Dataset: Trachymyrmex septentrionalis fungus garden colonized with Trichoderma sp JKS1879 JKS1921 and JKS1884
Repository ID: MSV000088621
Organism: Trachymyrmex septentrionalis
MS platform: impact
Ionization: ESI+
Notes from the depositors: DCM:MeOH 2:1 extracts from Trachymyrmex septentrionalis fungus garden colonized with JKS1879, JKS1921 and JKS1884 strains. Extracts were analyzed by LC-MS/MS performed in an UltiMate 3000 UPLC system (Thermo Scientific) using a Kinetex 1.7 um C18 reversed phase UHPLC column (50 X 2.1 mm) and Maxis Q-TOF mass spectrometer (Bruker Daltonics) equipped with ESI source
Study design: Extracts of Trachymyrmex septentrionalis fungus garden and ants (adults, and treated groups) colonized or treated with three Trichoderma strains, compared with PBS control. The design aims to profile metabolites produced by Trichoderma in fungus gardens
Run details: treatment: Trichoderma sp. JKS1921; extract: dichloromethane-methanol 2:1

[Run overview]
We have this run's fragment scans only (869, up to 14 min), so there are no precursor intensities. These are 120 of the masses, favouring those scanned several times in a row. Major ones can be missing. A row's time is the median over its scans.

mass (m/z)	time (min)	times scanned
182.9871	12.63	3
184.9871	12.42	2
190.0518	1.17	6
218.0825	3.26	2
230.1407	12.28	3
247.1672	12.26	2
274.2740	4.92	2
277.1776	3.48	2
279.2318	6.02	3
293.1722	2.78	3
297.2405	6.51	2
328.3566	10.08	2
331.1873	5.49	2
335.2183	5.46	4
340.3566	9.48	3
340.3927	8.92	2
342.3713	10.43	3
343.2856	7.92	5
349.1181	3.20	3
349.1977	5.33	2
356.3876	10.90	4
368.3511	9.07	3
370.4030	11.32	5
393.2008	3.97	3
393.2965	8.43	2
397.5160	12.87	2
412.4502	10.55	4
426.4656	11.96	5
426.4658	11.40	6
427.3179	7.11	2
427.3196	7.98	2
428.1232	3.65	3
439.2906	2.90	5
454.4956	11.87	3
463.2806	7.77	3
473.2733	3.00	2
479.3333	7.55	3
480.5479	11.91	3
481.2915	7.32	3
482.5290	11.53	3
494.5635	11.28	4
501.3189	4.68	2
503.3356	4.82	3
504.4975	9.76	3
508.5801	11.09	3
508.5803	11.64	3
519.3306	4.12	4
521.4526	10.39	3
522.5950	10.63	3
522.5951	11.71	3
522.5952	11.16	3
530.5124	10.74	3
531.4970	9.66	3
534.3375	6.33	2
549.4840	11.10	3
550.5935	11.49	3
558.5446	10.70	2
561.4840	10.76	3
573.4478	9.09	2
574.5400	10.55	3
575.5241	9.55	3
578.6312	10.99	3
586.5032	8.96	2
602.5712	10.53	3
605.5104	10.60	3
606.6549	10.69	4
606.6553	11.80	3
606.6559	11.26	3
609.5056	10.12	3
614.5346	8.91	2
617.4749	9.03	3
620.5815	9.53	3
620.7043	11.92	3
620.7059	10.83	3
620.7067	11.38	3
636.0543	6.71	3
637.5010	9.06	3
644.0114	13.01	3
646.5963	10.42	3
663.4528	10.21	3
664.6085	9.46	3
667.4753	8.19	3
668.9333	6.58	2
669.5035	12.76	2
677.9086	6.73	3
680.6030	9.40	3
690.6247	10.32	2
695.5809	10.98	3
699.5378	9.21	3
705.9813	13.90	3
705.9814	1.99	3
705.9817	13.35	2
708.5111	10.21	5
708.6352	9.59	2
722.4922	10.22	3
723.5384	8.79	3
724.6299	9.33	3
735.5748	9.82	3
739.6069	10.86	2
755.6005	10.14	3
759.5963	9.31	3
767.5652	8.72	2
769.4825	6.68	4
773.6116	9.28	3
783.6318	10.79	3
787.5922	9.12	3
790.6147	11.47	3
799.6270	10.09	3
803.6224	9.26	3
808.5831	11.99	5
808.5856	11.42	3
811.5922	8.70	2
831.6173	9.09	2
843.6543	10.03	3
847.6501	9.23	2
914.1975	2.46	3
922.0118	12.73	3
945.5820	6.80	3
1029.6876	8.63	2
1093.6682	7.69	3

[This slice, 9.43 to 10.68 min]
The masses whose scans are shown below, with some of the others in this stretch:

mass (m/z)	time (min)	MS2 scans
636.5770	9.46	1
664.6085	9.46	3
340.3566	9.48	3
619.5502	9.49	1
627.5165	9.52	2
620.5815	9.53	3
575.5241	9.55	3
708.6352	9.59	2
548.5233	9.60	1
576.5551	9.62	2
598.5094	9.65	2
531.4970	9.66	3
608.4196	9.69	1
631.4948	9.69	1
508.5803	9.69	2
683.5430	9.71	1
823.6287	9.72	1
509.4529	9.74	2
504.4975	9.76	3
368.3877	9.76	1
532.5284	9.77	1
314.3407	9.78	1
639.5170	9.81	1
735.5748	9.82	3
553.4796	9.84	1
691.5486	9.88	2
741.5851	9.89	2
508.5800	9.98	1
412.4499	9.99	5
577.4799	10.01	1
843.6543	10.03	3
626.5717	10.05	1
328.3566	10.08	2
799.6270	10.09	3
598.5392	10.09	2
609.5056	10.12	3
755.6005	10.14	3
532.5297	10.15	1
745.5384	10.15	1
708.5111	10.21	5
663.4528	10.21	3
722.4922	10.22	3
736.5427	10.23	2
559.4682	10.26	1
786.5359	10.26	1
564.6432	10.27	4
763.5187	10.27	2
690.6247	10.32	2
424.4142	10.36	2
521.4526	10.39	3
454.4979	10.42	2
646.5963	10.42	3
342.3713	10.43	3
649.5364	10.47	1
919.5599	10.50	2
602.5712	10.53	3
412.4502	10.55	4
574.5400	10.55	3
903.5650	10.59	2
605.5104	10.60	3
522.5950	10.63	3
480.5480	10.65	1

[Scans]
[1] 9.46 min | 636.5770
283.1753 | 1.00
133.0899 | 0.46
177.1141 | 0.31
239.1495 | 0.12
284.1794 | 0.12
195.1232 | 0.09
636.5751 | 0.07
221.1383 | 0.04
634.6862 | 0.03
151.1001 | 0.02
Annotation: Best ion formula, uncertain: C36H78NO7+. Estimated probability 0.58.
Fragment ions: 195.1232 C8H19O5+; 239.1495 C10H23O6+; 283.1753 C12H27O7+; 636.5751 precursor

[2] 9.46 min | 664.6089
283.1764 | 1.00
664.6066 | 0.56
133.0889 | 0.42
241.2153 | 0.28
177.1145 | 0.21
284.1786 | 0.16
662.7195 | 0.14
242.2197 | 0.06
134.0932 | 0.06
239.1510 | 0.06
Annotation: Best ion formula, uncertain: C38H82NO7+. Estimated probability 0.58.
Fragment ions: 239.1510 C10H23O6+; 283.1764 C12H27O7+; 664.6066 precursor

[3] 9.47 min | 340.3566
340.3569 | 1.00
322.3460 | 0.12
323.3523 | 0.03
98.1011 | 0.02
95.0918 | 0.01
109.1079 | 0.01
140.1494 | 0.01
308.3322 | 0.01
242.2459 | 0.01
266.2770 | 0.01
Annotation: Ion C22H46NO+, likely [M+H]+ of C22H45NO; structure open. Estimated probability 0.89.
Fragment ions: 308.3322 C21H42N+ (loss of CH4O); 322.3460 C22H44N+ (loss of H2O); 340.3569 precursor
Ranked candidates for C22H45NO [M+H]+: 28% 2-[[(Z)-icos-11-enyl]amino]ethanol, CCCCCCCCC=CCCCCCCCCCCNCCO; 6% 3-(nonadec-1-enylamino)propan-1-ol, CCCCCCCCCCCCCCCCCC=CNCCCO; 3% CCCCCCCCCCCCCCCCC1CCC(O)C(C)N1 (in silico); 63% something else

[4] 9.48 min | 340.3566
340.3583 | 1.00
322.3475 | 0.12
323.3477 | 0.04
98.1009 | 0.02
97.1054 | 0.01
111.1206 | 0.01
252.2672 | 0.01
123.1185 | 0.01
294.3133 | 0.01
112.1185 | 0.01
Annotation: Ion C22H46NO+, likely [M+H]+ of C22H45NO; structure open. Estimated probability 0.88.
Fragment ions: 123.1185 C9H15+; 322.3475 C22H44N+ (loss of H2O); 340.3583 precursor
Ranked candidates for C22H45NO [M+H]+: 28% 2-[[(Z)-icos-11-enyl]amino]ethanol, CCCCCCCCC=CCCCCCCCCCCNCCO; 6% 3-(nonadec-1-enylamino)propan-1-ol, CCCCCCCCCCCCCCCCCC=CNCCCO; 3% CCCCCCCCCCCCCCCCC1CCC(O)C(C)N1 (in silico); 63% something else

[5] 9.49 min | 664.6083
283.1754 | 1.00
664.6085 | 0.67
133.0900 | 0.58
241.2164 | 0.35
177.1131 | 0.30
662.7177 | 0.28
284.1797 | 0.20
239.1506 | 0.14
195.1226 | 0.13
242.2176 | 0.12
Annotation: Best ion formula, uncertain: C38H82NO7+. Estimated probability 0.58.
Fragment ions: 195.1226 C8H19O5+; 239.1506 C10H23O6+; 241.2164 C15H29O2+; 283.1754 C12H27O7+; 664.6085 precursor

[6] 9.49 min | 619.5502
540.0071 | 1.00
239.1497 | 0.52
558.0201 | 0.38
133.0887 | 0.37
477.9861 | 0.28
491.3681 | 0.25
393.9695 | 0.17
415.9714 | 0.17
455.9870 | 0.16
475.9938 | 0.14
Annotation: Ion C36H75O7+, likely [M+H]+ of C36H74O7; structure open. Much of the strong signal is not assigned to this ion.

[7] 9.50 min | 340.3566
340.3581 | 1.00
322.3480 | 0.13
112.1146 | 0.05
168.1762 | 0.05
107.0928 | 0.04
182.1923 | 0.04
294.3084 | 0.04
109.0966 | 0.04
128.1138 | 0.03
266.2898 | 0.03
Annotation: The ion is C22H46NO+.

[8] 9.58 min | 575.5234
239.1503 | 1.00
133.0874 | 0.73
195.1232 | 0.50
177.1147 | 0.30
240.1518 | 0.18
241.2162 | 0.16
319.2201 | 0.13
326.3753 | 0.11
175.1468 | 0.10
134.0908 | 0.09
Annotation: Formula candidates: C34H71O6+ 0.51. If right, neutral C34H70O6, [M+H]+. Assuming C34H71O6+: fragments: 241.2162 C15H29O2+, 239.1503 C10H23O6+, 195.1232 C8H19O5+. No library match.

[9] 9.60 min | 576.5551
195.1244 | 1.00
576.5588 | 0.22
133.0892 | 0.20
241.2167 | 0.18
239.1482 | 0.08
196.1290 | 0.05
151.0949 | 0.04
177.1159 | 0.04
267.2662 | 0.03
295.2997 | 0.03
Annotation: Ion C34H74NO5+, likely [M+NH4]+ of C34H70O5; structure open. Estimated probability 0.76.
Fragment ions: 195.1244 C8H19O5+; 241.2167 C15H29O2+; 576.5588 precursor
Ranked candidates for C34H70O5 [M+NH4]+: 15% CCCCCCCCCCCCCCCCCCCCCCCCCCOCCOCCOCCOCCO (in silico); 5% CCCCCCCCCCCCCOCCOCCOCCOCCOCCCCCCCCCCCCC; 80% something else

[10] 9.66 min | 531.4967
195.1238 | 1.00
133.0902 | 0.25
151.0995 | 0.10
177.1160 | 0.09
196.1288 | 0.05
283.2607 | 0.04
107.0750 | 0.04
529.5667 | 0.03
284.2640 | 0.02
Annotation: Best ion formula, uncertain: C32H67O5+. Another ion of the same compound would help confirm this. Estimated probability 0.63.
Fragment ions: 195.1238 C8H19O5+

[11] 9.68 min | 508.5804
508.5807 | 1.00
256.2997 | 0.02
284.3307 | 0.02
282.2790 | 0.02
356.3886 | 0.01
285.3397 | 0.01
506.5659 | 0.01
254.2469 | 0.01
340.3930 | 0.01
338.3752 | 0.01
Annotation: Best ion formula, uncertain: C35H74N+. This scan alone may not settle the call.

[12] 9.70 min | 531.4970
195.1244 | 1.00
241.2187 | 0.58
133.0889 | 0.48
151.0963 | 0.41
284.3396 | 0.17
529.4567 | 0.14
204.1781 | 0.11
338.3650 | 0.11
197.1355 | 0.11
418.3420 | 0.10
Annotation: Best ion formula, uncertain: C32H67O5+. Another ion of the same compound would help confirm this. Estimated probability 0.56.
Fragment ions: 151.0963 C6H15O4+; 195.1244 C8H19O5+; 241.2187 C15H29O2+

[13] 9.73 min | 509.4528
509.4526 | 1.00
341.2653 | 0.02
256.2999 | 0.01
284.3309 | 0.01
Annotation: The ion is C30H62NaO4+. Another ion of the same compound would help confirm this.

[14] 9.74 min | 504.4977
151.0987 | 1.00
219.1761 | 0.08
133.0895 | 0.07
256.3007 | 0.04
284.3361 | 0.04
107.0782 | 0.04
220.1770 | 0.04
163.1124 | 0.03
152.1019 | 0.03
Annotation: The ion is C30H66NO4+.

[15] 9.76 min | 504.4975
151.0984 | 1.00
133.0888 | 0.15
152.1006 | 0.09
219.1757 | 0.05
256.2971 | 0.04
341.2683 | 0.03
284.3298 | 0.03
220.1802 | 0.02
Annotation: [M+NH4]+ of C30H62O4; probably 2-[2-(2-tetracosoxyethoxy)ethoxy]ethanol, CCCCCCCCCCCCCCCCCCCCCCCCOCCOCCOCCO or a near isomer. Estimated probability 0.72. Class: Organooxygen compounds.
Fragment ions: 151.0984 C6H15O4+

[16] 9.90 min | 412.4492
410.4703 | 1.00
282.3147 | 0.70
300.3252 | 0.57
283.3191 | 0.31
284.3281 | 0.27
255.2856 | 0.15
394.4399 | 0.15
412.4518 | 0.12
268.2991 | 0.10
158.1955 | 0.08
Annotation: The ion is C27H58NO+. This scan alone may not settle the call.

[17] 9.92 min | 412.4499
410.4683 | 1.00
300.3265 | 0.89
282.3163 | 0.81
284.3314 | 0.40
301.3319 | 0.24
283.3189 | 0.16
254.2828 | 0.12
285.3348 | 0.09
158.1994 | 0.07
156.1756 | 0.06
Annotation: The ion is C27H58NO+. This scan alone may not settle the call. Estimated probability 0.91.
Fragment ions: 156.1756 C10H22N+; 282.3163 C19H40N+ (loss of C8H18O); 284.3314 C19H42N+ (loss of C8H16O); 300.3265 C19H42NO+ (loss of C8H16)

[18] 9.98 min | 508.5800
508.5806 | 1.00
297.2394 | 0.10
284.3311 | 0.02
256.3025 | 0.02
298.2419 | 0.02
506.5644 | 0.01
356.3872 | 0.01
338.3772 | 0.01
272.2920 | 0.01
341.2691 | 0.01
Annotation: The ion is C35H74N+.

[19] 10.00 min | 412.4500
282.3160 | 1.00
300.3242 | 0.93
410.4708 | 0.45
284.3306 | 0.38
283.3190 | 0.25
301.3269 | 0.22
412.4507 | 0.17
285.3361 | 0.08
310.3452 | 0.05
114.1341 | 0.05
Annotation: Best ion formula, uncertain: C27H58NO+. This scan alone may not settle the call.

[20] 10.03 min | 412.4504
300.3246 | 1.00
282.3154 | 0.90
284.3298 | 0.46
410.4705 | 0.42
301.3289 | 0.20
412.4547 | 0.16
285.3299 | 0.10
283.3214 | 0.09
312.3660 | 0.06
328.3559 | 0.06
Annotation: Best ion formula, uncertain: C27H58NO+. This scan alone may not settle the call.

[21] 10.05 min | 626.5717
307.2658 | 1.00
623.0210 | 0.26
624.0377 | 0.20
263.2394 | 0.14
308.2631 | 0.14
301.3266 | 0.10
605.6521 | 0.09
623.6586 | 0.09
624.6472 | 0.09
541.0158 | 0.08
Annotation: Best ion formula, uncertain: C38H76NO5+.
Fragment ions: 263.2394 C18H31O+; 307.2658 C20H35O2+

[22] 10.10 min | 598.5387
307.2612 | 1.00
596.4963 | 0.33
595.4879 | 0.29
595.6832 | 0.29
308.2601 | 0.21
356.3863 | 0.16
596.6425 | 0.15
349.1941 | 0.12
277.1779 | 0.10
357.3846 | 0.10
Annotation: The ion is C36H72NO5+. This scan alone may not settle the call.

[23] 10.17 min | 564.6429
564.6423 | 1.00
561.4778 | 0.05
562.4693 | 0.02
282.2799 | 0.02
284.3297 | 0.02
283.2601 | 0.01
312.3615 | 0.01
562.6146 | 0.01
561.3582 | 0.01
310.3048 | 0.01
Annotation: Best ion formula, uncertain: C39H82N+.

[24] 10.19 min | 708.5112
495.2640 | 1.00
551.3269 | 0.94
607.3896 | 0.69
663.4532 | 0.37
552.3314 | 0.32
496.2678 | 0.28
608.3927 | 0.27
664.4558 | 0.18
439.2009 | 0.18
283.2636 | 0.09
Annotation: Formula candidates: C37H75NO9P+ 0.13. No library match.

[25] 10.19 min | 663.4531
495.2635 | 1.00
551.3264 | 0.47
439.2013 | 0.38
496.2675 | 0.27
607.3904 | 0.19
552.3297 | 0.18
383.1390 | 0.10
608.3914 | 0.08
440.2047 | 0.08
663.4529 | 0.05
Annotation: Best ion formula, uncertain: C42H64O4P+. Another ion of the same compound would help confirm this.

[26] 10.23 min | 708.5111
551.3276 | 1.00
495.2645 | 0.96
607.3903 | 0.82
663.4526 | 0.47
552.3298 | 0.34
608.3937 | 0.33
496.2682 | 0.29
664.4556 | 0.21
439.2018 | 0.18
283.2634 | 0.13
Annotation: Formula candidates: C37H75NO9P+ 0.10. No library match.

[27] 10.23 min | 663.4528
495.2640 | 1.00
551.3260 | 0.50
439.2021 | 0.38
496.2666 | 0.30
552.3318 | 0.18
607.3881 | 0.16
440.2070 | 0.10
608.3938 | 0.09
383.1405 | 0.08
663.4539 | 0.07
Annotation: Best ion formula, uncertain: C42H64O4P+. Another ion of the same compound would help confirm this.

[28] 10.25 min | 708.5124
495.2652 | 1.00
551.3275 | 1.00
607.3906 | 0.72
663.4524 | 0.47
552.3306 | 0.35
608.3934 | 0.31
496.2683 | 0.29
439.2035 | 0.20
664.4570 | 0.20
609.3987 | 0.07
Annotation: Formula candidates: C37H75NO9P+ 0.13. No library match.

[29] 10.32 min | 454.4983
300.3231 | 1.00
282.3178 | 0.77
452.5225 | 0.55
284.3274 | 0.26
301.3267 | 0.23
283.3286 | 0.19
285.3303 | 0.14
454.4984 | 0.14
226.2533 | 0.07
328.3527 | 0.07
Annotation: The ion is C30H64NO+. This scan alone may not settle the call. Much of the strong signal is not assigned to this ion.

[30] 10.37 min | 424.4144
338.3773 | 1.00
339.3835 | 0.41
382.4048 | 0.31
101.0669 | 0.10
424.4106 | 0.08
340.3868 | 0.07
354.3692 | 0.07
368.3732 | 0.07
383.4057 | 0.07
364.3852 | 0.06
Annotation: Best ion formula, uncertain: C27H54NO2+. This scan alone may not settle the call. Estimated probability 0.77.
Fragment ions: 338.3773 C23H48N+ (loss of C4H6O2); 382.4048 C25H52NO+ (loss of C2H2O)

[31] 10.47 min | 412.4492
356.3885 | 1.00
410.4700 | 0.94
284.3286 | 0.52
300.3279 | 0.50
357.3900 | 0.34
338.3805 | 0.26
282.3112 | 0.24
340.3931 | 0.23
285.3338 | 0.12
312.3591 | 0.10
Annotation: Best ion formula, uncertain: C27H58NO+. This scan alone may not settle the call.

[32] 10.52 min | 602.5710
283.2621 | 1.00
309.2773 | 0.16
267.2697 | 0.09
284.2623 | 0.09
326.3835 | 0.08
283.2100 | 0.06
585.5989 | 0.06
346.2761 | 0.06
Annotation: Best ion formula, uncertain: C36H76NO5+. This scan alone may not settle the call.

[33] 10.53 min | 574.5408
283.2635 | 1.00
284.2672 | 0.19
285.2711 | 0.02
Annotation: [M+NH4]+ of C34H68O5; a weak lead is 2-[2-(2-dodecoxyethoxy)ethoxy]ethyl hexadecanoate, CCCCCCCCCCCCCCCC(=O)OCCOCCOCCOCCCCCCCCCCCC or something close to it. Estimated probability 0.52.
Fragment ions: 283.2635 C18H35O2+

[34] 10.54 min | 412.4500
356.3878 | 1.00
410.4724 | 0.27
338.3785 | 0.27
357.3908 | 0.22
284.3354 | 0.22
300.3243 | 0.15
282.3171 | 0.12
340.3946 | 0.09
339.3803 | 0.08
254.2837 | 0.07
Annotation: Best ion formula, uncertain: C27H58NO+. This scan alone may not settle the call. Estimated probability 0.81.
Fragment ions: 254.2837 C17H36N+ (loss of C10H22O); 282.3171 C19H40N+ (loss of C8H18O); 338.3785 C23H48N+ (loss of C4H10O); 340.3946 C23H50N+ (loss of C4H8O); 356.3878 C23H50NO+ (loss of C4H8)
Ranked candidates for C27H58NO [M]+: 10% 2-hydroxypropyl(trioctyl)azanium, CCCCCCCC[N+](CCCCCCCC)(CCCCCCCC)CC(C)O; 90% something else

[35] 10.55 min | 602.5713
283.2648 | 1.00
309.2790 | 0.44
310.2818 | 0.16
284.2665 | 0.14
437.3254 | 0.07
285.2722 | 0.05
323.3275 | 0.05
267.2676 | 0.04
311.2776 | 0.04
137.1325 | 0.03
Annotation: Best ion formula, uncertain: C36H76NO5+. This scan alone may not settle the call. Estimated probability 0.70.
Fragment ions: 267.2676 C18H35O+; 283.2648 C18H35O2+; 309.2790 C20H37O2+
Ranked candidates for C36H72O5 [M+NH4]+: 26% 2-[2-(2-tetradecoxyethoxy)ethoxy]ethyl hexadecanoate, CCCCCCCCCCCCCCCC(=O)OCCOCCOCCOCCCCCCCCCCCCCC; 5% 9,10-dihydroxyoctadecyl 12-hydroxyoctadecanoate, CCCCCCCCC(O)C(O)CCCCCCCCOC(=O)CCCCCCCCCCC(O)CCCCCC; 69% something else

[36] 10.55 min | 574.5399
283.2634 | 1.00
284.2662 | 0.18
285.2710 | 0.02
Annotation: [M+NH4]+ of C34H68O5; a weak lead is 2-[2-(2-dodecoxyethoxy)ethoxy]ethyl hexadecanoate, CCCCCCCCCCCCCCCC(=O)OCCOCCOCCOCCCCCCCCCCCC or something close to it. Estimated probability 0.52. Class: Fatty Acyls.
Fragment ions: 283.2634 C18H35O2+

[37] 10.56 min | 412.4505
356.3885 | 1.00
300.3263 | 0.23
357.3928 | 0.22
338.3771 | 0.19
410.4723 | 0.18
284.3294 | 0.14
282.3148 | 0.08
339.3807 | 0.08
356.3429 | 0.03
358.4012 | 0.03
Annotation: Best ion formula, uncertain: C27H58NO+. This scan alone may not settle the call. Estimated probability 0.82.
Fragment ions: 282.3148 C19H40N+ (loss of C8H18O); 300.3263 C19H42NO+ (loss of C8H16); 356.3885 C23H50NO+ (loss of C4H8)
Ranked candidates for C27H58NO [M]+: 10% 2-hydroxypropyl(trioctyl)azanium, CCCCCCCC[N+](CCCCCCCC)(CCCCCCCC)CC(C)O; 90% something else

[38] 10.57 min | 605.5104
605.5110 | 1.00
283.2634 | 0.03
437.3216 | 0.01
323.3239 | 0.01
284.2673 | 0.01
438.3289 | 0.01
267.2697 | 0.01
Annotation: Best ion formula, uncertain: C36H70NaO5+. Estimated probability 0.66.
Fragment ions: 267.2697 C18H35O+; 283.2634 C18H35O2+; 605.5110 precursor

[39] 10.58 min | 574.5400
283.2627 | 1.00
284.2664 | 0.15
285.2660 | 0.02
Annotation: [M+NH4]+ of C34H68O5; a weak lead is 2-[2-(2-dodecoxyethoxy)ethoxy]ethyl hexadecanoate, CCCCCCCCCCCCCCCC(=O)OCCOCCOCCOCCCCCCCCCCCC or something close to it. Estimated probability 0.52. Class: Fatty Acyls.
Fragment ions: 283.2627 C18H35O2+

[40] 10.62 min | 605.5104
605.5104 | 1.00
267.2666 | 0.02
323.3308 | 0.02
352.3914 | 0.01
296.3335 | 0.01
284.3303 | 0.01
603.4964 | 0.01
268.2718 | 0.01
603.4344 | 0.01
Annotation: Best ion formula, uncertain: C36H70NaO5+.

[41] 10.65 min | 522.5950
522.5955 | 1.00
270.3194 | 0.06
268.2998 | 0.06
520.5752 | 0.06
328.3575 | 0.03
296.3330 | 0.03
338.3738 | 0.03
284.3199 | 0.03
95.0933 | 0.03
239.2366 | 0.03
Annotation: Best ion formula, uncertain: C36H76N+.

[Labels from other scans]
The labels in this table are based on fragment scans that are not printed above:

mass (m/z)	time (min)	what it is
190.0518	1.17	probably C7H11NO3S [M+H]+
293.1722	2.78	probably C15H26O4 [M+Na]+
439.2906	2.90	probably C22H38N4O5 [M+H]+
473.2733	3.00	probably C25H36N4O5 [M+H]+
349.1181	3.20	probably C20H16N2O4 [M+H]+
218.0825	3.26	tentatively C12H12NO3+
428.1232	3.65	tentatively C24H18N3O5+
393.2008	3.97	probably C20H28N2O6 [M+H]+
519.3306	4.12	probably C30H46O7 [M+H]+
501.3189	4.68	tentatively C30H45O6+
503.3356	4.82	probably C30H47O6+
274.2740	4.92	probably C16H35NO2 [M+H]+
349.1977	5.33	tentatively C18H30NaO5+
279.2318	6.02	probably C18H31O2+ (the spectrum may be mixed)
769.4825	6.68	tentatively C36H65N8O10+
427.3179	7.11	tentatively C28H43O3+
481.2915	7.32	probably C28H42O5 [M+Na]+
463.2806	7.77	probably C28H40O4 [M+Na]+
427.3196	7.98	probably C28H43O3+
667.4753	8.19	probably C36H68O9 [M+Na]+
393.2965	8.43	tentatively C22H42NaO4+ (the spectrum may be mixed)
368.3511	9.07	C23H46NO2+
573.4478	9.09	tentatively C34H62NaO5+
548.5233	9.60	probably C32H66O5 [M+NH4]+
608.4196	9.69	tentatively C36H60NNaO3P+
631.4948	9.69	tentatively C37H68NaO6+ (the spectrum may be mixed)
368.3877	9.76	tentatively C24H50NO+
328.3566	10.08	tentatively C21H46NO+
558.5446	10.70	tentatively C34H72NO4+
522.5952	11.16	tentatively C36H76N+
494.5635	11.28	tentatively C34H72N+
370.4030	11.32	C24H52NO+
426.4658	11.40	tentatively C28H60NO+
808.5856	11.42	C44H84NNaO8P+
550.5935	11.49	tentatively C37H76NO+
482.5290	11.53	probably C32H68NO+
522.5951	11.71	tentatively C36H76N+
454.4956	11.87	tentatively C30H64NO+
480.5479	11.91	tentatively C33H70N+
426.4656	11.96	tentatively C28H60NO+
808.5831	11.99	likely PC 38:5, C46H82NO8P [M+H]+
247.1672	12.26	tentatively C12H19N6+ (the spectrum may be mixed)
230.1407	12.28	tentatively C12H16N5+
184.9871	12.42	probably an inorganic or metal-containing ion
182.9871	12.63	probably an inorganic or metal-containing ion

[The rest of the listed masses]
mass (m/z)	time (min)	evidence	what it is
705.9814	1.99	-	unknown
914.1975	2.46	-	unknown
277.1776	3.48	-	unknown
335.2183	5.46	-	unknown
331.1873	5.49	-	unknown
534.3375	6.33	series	likely a PEG-type polymer or detergent, in a series 44.026 Da apart in neutral mass
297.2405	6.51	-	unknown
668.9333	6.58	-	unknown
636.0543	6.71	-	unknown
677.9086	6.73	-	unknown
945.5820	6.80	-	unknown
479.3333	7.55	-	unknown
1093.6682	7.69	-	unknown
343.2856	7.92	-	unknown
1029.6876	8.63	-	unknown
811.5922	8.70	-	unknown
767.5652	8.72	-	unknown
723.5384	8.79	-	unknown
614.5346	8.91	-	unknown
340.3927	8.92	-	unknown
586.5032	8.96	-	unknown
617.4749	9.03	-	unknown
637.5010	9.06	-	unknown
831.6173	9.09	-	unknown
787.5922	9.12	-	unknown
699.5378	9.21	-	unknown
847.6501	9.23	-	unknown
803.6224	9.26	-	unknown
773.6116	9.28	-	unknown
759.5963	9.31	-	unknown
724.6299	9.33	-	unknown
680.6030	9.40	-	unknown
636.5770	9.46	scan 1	tentatively C36H78NO7+
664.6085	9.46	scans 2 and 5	tentatively C38H82NO7+, in a PEG-type series, so probably a contaminant
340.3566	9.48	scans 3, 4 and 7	probably C22H45NO [M+H]+
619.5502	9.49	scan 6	probably C36H74O7 [M+H]+ (the spectrum may be mixed)
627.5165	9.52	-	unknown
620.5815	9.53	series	likely a PEG-type polymer or detergent, in a series 44.026 Da apart in neutral mass
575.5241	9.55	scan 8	unknown
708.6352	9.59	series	likely a PEG-type polymer or detergent, in a series 44.026 Da apart in neutral mass
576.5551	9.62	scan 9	probably C34H70O5 [M+NH4]+, in a PEG-type series, so probably a contaminant
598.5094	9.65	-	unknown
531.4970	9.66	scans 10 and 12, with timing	probably [M+H]+ of the molecule that gives 548.5233 (C32H66O5)
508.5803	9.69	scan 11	tentatively C35H74N+
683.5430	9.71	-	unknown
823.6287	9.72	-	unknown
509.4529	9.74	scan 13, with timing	probably [M+Na]+ of the molecule that gives 504.4975 (likely 2-[2-(2-tetracosoxyethoxy)ethoxy]ethanol or an isomer), usually a lab contaminant
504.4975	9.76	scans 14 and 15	likely 2-[2-(2-tetracosoxyethoxy)ethoxy]ethanol or an isomer, C30H62O4 [M+NH4]+, usually a lab contaminant
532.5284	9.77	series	likely a PEG-type polymer or detergent, in a series 44.026 Da apart in neutral mass
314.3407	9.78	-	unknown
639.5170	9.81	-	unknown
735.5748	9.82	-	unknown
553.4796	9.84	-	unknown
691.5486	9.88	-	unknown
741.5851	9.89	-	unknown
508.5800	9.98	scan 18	probably C35H74N+
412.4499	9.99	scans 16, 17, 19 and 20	probably C27H58NO+
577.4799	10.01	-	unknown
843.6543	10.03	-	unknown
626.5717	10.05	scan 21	tentatively C38H76NO5+
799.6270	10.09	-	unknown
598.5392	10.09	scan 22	probably C36H72NO5+
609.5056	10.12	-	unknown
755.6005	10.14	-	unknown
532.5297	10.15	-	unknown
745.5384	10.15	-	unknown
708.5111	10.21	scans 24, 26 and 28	unknown
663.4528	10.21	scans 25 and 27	tentatively C42H64O4P+
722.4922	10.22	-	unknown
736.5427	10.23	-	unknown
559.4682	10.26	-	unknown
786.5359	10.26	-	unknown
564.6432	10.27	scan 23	tentatively C39H82N+
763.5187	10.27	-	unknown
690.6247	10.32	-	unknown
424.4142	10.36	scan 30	tentatively C27H54NO2+
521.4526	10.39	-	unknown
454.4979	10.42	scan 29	probably C30H64NO+ (the spectrum may be mixed)
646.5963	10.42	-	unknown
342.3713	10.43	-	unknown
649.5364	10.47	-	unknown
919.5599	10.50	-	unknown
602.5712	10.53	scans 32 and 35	tentatively C36H76NO5+
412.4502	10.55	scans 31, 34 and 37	tentatively C27H58NO+
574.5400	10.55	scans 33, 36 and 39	tentatively 2-[2-(2-dodecoxyethoxy)ethoxy]ethyl hexadecanoate or an isomer, C34H68O5 [M+NH4]+, usually a lab contaminant
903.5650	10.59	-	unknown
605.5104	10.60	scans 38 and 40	tentatively C36H70NaO5+
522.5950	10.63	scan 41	tentatively C36H76N+
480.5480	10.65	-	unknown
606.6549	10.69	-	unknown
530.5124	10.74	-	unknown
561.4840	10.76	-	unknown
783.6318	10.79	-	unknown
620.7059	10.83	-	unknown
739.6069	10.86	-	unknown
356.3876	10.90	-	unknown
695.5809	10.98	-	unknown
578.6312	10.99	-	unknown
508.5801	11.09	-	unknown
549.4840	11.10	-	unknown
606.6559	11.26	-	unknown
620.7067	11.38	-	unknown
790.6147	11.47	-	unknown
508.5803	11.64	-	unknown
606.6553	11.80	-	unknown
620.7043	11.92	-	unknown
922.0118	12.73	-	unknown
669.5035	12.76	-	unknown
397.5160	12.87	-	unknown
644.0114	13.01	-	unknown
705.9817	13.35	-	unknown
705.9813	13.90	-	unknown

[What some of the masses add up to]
- At 9.60 min, 2 masses probably come from one molecule, C32H66O5: 548.5233 [M+NH4]+ and 531.4970 [M+H]+.
- At 9.76 min, 2 masses probably come from one molecule, likely 2-[2-(2-tetracosoxyethoxy)ethoxy]ethanol or an isomer (C30H62O4), usually a lab contaminant: 504.4975 [M+NH4]+ and 509.4529 [M+Na]+.